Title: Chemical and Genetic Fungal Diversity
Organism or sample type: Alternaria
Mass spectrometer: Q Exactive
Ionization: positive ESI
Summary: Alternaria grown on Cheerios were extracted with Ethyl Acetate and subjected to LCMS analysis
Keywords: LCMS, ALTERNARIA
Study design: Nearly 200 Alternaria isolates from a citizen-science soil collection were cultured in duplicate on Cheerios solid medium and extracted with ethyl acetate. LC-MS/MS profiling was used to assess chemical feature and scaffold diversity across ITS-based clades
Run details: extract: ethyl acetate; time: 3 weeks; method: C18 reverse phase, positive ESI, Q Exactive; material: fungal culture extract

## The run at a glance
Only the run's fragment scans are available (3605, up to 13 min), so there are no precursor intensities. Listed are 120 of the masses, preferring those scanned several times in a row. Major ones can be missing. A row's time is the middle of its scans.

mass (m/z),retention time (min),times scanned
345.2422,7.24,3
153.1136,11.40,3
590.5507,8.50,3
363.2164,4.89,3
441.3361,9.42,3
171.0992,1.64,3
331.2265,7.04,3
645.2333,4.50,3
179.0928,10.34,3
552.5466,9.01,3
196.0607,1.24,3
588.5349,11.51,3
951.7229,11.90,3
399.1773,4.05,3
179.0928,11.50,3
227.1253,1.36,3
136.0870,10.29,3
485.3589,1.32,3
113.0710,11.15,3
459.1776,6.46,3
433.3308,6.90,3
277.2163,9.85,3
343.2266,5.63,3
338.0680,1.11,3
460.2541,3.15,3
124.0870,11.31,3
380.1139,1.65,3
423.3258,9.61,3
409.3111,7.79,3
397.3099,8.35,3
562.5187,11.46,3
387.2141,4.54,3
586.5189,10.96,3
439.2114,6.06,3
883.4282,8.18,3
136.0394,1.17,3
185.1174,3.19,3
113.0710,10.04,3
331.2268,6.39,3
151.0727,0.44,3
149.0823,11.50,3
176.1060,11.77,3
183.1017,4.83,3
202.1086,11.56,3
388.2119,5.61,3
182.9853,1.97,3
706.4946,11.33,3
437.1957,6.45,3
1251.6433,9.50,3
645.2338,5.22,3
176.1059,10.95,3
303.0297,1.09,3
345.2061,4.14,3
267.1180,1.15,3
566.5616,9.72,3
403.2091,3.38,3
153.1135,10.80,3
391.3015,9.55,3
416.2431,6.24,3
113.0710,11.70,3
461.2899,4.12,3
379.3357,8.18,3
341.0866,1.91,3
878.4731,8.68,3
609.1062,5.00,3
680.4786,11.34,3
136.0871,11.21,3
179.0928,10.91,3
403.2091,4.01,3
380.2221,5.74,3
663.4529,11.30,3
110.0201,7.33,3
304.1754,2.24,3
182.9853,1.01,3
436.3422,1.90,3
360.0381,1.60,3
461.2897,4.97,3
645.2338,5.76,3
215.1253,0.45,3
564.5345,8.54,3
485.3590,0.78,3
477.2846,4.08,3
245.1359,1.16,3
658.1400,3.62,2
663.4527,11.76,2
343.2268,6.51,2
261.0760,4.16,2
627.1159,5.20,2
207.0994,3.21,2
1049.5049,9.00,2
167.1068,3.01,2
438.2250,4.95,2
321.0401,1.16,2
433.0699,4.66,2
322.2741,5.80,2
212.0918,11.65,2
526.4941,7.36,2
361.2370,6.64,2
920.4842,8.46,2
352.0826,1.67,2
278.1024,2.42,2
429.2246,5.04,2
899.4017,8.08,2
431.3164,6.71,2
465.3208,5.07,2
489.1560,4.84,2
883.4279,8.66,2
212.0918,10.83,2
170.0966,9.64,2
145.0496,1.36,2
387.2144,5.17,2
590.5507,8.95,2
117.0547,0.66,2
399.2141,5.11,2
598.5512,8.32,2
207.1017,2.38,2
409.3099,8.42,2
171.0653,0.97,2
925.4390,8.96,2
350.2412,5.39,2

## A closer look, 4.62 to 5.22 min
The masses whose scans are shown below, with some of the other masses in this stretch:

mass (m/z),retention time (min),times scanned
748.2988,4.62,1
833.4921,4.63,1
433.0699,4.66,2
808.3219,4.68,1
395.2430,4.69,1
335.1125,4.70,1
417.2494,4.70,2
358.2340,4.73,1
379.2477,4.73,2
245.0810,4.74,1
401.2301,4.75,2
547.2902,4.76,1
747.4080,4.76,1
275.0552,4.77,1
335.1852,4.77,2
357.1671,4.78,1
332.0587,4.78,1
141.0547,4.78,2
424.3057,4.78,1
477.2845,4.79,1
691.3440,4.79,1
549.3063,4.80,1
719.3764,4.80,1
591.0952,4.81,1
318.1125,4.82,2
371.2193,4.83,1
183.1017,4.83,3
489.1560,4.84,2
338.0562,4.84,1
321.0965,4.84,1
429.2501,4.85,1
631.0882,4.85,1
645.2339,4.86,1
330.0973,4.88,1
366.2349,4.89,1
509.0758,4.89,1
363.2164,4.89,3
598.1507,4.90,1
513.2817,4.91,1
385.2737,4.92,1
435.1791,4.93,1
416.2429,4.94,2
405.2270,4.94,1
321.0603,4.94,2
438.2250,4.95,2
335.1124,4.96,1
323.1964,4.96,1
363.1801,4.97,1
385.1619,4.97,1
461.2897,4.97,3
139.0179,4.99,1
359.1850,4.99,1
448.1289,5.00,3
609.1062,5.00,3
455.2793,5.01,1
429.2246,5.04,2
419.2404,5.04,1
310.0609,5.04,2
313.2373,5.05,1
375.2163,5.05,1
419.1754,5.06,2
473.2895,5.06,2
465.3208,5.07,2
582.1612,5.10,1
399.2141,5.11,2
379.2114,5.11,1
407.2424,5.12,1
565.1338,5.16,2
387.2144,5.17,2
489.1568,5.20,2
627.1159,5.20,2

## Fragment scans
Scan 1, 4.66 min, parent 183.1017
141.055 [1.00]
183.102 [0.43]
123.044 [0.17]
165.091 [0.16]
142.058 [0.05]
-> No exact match. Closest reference: 2-Methyl-5-(prop-1-en-2-yl)cyclohex-3-enone, C=C(C)C1C=CC(C)C(=O)C1 ([M+H]+ 151.1117), shifted by +31.9898 (+O2). So [M+H]+ of C10H14O3. Most simply two more oxygens, position undetermined. The scaffold is a hypothesis.

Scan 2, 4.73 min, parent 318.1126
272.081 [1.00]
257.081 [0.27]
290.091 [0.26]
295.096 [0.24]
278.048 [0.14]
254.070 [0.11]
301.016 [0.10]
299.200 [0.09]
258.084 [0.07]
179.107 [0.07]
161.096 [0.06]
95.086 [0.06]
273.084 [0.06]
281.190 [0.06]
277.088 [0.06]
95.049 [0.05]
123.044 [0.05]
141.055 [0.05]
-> Small ions: 123.044 C7H7O2+, 95.086 C7H11+, 95.049 C6H7O+. No confident formula. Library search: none.

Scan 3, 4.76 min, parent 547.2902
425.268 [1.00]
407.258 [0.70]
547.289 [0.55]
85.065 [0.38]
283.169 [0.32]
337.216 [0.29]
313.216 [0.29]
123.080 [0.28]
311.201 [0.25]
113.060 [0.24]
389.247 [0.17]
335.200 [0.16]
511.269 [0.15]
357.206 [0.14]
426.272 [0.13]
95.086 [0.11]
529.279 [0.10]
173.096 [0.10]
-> Best ion formula, uncertain: C30H43O9+. (p = 0.59)

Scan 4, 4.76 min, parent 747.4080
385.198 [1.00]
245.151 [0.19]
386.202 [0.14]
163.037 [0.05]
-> Composition C42H60NaO10+; not identified further. (p = 0.97)

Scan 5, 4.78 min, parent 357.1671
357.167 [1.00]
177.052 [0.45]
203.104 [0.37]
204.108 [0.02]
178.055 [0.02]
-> Likely formula C19H26O5 ([M+Na]+, ion C19H26NaO5+). (p = 0.92)

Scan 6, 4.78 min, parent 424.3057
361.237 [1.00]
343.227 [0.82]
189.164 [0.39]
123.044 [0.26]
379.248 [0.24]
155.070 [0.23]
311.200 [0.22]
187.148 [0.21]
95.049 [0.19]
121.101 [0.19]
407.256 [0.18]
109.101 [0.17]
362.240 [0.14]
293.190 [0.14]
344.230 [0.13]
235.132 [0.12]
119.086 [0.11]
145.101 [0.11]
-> Likely formula C24H38O5 ([M+NH4]+, ion C24H42NO5+). (p = 0.97)

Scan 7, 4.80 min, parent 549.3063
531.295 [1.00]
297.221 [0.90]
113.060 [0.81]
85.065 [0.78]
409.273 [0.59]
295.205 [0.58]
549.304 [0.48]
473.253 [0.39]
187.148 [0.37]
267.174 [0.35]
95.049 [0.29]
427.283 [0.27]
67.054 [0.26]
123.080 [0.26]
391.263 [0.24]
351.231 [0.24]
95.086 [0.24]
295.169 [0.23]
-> Composition C30H45O9+; not identified further. (p = 0.94)

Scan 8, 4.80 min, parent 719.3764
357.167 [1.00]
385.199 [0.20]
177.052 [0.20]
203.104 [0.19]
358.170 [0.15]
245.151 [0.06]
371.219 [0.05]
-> Formula candidates: C40H56NaO10+ 0.70. Top candidate: [M+Na]+ of C40H56O10. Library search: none.

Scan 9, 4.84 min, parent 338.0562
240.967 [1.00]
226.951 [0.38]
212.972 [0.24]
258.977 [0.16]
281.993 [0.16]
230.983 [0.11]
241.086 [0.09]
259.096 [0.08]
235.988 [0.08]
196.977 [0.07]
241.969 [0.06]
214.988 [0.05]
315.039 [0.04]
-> Reads as inorganic or metal-containing ion. (p = 0.80)

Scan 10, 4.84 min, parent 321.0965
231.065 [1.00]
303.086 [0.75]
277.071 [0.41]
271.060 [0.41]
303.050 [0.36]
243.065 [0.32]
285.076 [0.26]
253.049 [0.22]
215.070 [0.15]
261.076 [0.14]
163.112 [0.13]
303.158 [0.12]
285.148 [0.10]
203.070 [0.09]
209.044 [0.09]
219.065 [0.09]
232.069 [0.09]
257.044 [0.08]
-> Likely formula C16H16O7 ([M+H]+, ion C16H17O7+). (p = 0.89)

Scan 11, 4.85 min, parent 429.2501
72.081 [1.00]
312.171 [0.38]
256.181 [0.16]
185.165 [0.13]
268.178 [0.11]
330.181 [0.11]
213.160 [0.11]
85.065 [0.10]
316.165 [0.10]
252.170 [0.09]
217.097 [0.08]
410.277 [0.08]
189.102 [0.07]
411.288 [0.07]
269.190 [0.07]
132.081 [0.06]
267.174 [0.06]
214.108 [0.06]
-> Composition C23H33N4O4+; not identified further. (p = 0.93)

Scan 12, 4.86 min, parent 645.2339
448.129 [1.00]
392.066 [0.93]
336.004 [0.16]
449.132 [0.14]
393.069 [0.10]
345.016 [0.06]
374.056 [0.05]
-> Best ion formula, uncertain: C33H39O13+. What was isolated is the M+2 isotope of that ion.

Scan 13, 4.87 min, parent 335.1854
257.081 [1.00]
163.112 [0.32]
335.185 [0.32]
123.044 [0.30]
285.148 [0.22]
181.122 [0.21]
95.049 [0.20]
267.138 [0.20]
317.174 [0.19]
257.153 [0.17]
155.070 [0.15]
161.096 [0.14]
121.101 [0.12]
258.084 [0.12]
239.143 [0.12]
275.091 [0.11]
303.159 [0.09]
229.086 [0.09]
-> Comes out with scan 5, and the two masses fit one molecule, C19H26O5, as [M+Na]+ there and [M+H]+ here. The ion is then C19H27O5+.

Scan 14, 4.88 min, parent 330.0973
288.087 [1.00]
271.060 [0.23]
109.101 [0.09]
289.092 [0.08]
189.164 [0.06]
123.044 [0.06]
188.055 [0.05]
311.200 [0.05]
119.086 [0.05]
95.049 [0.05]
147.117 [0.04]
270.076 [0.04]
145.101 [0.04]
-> Likely formula C17H15NO6 ([M+H]+, ion C17H16NO6+). (p = 0.83)

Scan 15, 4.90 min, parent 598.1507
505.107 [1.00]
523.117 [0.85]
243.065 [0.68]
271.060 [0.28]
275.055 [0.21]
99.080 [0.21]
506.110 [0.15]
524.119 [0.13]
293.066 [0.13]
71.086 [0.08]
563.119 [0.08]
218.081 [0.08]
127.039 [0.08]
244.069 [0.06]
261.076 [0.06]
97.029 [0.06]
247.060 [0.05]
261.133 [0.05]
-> Small ions: 127.039 C6H7O3+, 99.080 C6H11O+, 97.029 C5H5O2+, 71.086 C5H11+. No confident formula. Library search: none.

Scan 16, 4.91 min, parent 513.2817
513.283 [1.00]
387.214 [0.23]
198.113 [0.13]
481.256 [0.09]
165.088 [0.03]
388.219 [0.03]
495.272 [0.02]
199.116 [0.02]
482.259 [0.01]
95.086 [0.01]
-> Likely formula C28H42O7 ([M+Na]+, ion C28H42NaO7+). (p = 0.94)

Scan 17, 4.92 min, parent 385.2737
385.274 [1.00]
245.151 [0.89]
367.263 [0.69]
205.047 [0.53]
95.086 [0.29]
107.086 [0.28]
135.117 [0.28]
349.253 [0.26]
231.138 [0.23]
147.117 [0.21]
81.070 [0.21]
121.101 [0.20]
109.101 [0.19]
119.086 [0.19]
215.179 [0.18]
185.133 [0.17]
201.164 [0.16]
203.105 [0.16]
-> Neutral losses: H2O to 367.263, 2 H2O to 349.253. [M+H-H2O]+ of C25H38O4; best candidate, uncertain: terpestacin, CC1=CCC2(C)C(=O)C(O)=C(C(C)CO)C2CC=C(C)C(O)CCC(C)=CCC1. (p = 0.57).
Possible structures (probability): terpestacin, CC1=CCC2(C)C(=O)C(O)=C(C(C)CO)C2CC=C(C)C(O)CCC(C)=CCC1 as [M+H-H2O]+, p=57%; C=C(C)C1CCC2(C)CCC3(C)CC4C(C(=O)C(O)C4C)C(C=O)=CCC3C12 as [M+H]+, p=3%; something else, p=40%

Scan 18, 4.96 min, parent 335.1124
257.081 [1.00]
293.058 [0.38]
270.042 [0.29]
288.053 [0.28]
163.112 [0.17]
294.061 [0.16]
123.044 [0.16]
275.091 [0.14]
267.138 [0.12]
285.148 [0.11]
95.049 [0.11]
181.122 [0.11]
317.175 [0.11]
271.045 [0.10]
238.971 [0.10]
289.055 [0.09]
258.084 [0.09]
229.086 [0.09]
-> Neutral losses: C2H4O2 to 275.091. Likely formula C17H18O7 ([M+H]+, ion C17H19O7+).

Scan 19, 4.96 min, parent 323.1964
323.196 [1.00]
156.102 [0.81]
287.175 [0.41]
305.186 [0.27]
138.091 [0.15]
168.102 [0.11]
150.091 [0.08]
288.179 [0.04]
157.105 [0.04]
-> Best ion formula, uncertain: C17H27N2O4+. (p = 0.82)

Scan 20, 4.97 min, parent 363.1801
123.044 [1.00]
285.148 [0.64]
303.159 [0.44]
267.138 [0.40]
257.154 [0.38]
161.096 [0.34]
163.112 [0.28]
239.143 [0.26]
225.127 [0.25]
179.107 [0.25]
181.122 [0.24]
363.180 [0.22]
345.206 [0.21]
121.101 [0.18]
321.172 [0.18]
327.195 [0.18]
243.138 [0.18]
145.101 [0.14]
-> Likely formula C20H26O6 ([M+H]+, ion C20H27O6+). (p = 0.95)

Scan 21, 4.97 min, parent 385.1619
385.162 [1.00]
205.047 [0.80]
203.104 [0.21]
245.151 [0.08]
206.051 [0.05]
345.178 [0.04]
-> Comes out with scan 20, and the two masses fit one molecule, C20H26O6, as [M+H]+ there and [M+Na]+ here. So this ion is probably C20H26NaO6+.

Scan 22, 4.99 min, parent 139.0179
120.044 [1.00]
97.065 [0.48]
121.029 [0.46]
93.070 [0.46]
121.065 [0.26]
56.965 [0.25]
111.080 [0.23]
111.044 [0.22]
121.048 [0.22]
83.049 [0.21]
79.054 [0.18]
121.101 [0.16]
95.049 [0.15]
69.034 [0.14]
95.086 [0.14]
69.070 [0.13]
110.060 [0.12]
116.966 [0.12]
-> Likely calcium adduct ion: CaC4H7N2O+. A better scan would help confirm this. (p = 0.77)

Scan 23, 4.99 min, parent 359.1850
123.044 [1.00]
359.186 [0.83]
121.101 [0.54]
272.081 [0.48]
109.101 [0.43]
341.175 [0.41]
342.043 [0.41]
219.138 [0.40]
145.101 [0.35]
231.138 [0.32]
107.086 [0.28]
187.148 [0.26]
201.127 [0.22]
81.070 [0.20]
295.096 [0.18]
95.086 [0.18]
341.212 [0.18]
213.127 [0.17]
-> Composition C21H27O5+; not identified further. (p = 1.00)

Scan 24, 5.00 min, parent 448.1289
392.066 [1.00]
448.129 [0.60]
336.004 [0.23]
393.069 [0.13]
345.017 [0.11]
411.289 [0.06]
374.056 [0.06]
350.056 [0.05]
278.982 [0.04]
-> Reads as metal adduct ion. (p = 0.50)

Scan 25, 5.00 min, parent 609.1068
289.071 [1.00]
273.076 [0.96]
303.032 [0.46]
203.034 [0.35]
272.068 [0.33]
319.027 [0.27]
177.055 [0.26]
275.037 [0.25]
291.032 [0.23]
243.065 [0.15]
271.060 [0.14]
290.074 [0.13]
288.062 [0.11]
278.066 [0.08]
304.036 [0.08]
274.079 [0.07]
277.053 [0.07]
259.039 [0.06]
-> Likely formula C30H24O12S ([M+H]+, ion C30H25O12S+). (p = 0.75)

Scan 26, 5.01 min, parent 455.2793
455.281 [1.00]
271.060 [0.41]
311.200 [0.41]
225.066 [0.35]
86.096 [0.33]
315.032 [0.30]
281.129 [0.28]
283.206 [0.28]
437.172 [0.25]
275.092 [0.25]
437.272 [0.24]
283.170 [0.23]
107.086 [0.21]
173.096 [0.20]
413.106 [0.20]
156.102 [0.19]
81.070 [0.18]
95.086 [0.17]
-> Small ions: 156.102 C8H14NO2+, 107.086 C8H11+, 95.086 C7H11+, 86.096 C5H12N+, 81.070 C6H9+. Possible markers: 86.096 (leucine or isoleucine immonium). No confident formula. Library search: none.

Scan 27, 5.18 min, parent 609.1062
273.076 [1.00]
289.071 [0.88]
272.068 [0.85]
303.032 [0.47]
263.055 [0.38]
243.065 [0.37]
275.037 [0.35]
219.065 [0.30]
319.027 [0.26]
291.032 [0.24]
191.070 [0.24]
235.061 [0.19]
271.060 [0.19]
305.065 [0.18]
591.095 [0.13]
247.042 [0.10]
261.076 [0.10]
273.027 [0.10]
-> Likely formula C30H24O12S ([M+H]+, ion C30H25O12S+). (p = 0.93)

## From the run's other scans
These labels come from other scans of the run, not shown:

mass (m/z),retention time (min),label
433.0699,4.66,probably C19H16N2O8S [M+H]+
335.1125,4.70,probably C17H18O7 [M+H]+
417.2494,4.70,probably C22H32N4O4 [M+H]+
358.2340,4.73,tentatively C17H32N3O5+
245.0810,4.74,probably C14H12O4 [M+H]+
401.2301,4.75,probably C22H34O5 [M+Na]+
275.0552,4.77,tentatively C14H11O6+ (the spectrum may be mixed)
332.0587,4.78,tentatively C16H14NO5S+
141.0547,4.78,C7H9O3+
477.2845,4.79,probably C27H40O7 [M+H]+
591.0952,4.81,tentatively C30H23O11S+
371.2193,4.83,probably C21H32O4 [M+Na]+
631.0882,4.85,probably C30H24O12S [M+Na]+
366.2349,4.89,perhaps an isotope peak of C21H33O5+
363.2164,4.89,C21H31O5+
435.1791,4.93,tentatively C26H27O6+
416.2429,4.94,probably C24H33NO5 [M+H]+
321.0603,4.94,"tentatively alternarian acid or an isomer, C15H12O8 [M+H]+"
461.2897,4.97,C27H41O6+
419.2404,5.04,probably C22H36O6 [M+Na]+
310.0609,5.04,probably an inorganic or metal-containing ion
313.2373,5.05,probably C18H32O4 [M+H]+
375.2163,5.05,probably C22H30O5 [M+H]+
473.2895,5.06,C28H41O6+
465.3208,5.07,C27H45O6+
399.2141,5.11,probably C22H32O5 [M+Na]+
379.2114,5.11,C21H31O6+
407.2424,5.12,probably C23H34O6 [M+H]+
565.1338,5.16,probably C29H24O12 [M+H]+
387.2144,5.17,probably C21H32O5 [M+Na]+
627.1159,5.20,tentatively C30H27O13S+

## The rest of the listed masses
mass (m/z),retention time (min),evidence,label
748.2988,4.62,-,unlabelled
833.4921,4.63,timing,probably [2M+H]+ of the molecule that gives 417.2494 (C22H32N4O4)
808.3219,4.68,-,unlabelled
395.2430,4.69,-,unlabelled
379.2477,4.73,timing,probably [M+H]+ of the molecule that gives 401.2301 (C22H34O5)
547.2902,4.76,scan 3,tentatively C30H43O9+
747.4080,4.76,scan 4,C42H60NaO10+
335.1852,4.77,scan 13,probably C19H26O5 [M+H]+
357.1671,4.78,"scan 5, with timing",probably [M+Na]+ of the molecule that gives 335.1852 (C19H26O5)
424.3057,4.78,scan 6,probably C24H38O5 [M+NH4]+
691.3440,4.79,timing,probably [2M+Na]+ of the molecule that gives 335.1852 (C19H26O5)
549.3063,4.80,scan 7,C30H45O9+
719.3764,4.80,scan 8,unlabelled
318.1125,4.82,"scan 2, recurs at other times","unlabelled (perhaps background, or a peak's tail)"
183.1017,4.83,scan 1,probably C10H14O3 [M+H]+
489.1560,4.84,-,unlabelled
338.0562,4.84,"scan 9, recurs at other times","probably an inorganic or metal-containing ion (perhaps background, or a peak's tail)"
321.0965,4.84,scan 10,probably C16H16O7 [M+H]+
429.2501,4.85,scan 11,C23H33N4O4+
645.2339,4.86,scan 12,perhaps an isotope peak of C33H39O13+
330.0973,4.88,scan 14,probably C17H15NO6 [M+H]+
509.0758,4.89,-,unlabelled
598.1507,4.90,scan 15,unlabelled
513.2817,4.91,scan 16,probably C28H42O7 [M+Na]+
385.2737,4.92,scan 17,"tentatively terpestacin, C25H38O4 [M+H-H2O]+"
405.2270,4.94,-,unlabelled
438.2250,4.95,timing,probably [M+Na]+ of the molecule that gives 416.2429 (C24H33NO5)
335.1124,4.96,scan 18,probably C17H18O7 [M+H]+
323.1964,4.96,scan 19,tentatively C17H27N2O4+
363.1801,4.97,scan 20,probably C20H26O6 [M+H]+
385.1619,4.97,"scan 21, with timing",probably [M+Na]+ of the molecule that gives 363.1801 (C20H26O6)
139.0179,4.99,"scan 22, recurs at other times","probably a calcium adduct ion (perhaps background, or a peak's tail)"
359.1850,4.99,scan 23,C21H27O5+
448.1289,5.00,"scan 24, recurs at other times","probably a metal adduct ion (perhaps background, or a peak's tail)"
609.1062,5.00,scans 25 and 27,probably C30H24O12S [M+H]+
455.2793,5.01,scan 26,unlabelled
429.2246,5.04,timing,probably [M+Na]+ of the molecule that gives 407.2424 (C23H34O6)
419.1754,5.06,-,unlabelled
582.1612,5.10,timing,probably [M+NH4]+ of the molecule that gives 565.1338 (C29H24O12)
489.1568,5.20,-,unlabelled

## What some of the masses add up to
- At 4.70 min, 2 masses probably come from one molecule, C22H32N4O4: 417.2494 [M+H]+ and 833.4921 [2M+H]+.
- At 4.75 min, 2 masses probably come from one molecule, C22H34O5: 401.2301 [M+Na]+ and 379.2477 [M+H]+.
- At 4.77 min, 3 masses probably come from one molecule, C19H26O5: 335.1852 [M+H]+, 357.1671 [M+Na]+ and 691.3440 [2M+Na]+.
- At 4.94 min, 2 masses probably come from one molecule, C24H33NO5: 416.2429 [M+H]+ and 438.2250 [M+Na]+.
- At 4.97 min, 2 masses probably come from one molecule, C20H26O6: 363.1801 [M+H]+ and 385.1619 [M+Na]+.
- At 5.12 min, 2 masses probably come from one molecule, C23H34O6: 407.2424 [M+H]+ and 429.2246 [M+Na]+.
- At 5.16 min, 2 masses probably come from one molecule, C29H24O12: 565.1338 [M+H]+ and 582.1612 [M+NH4]+.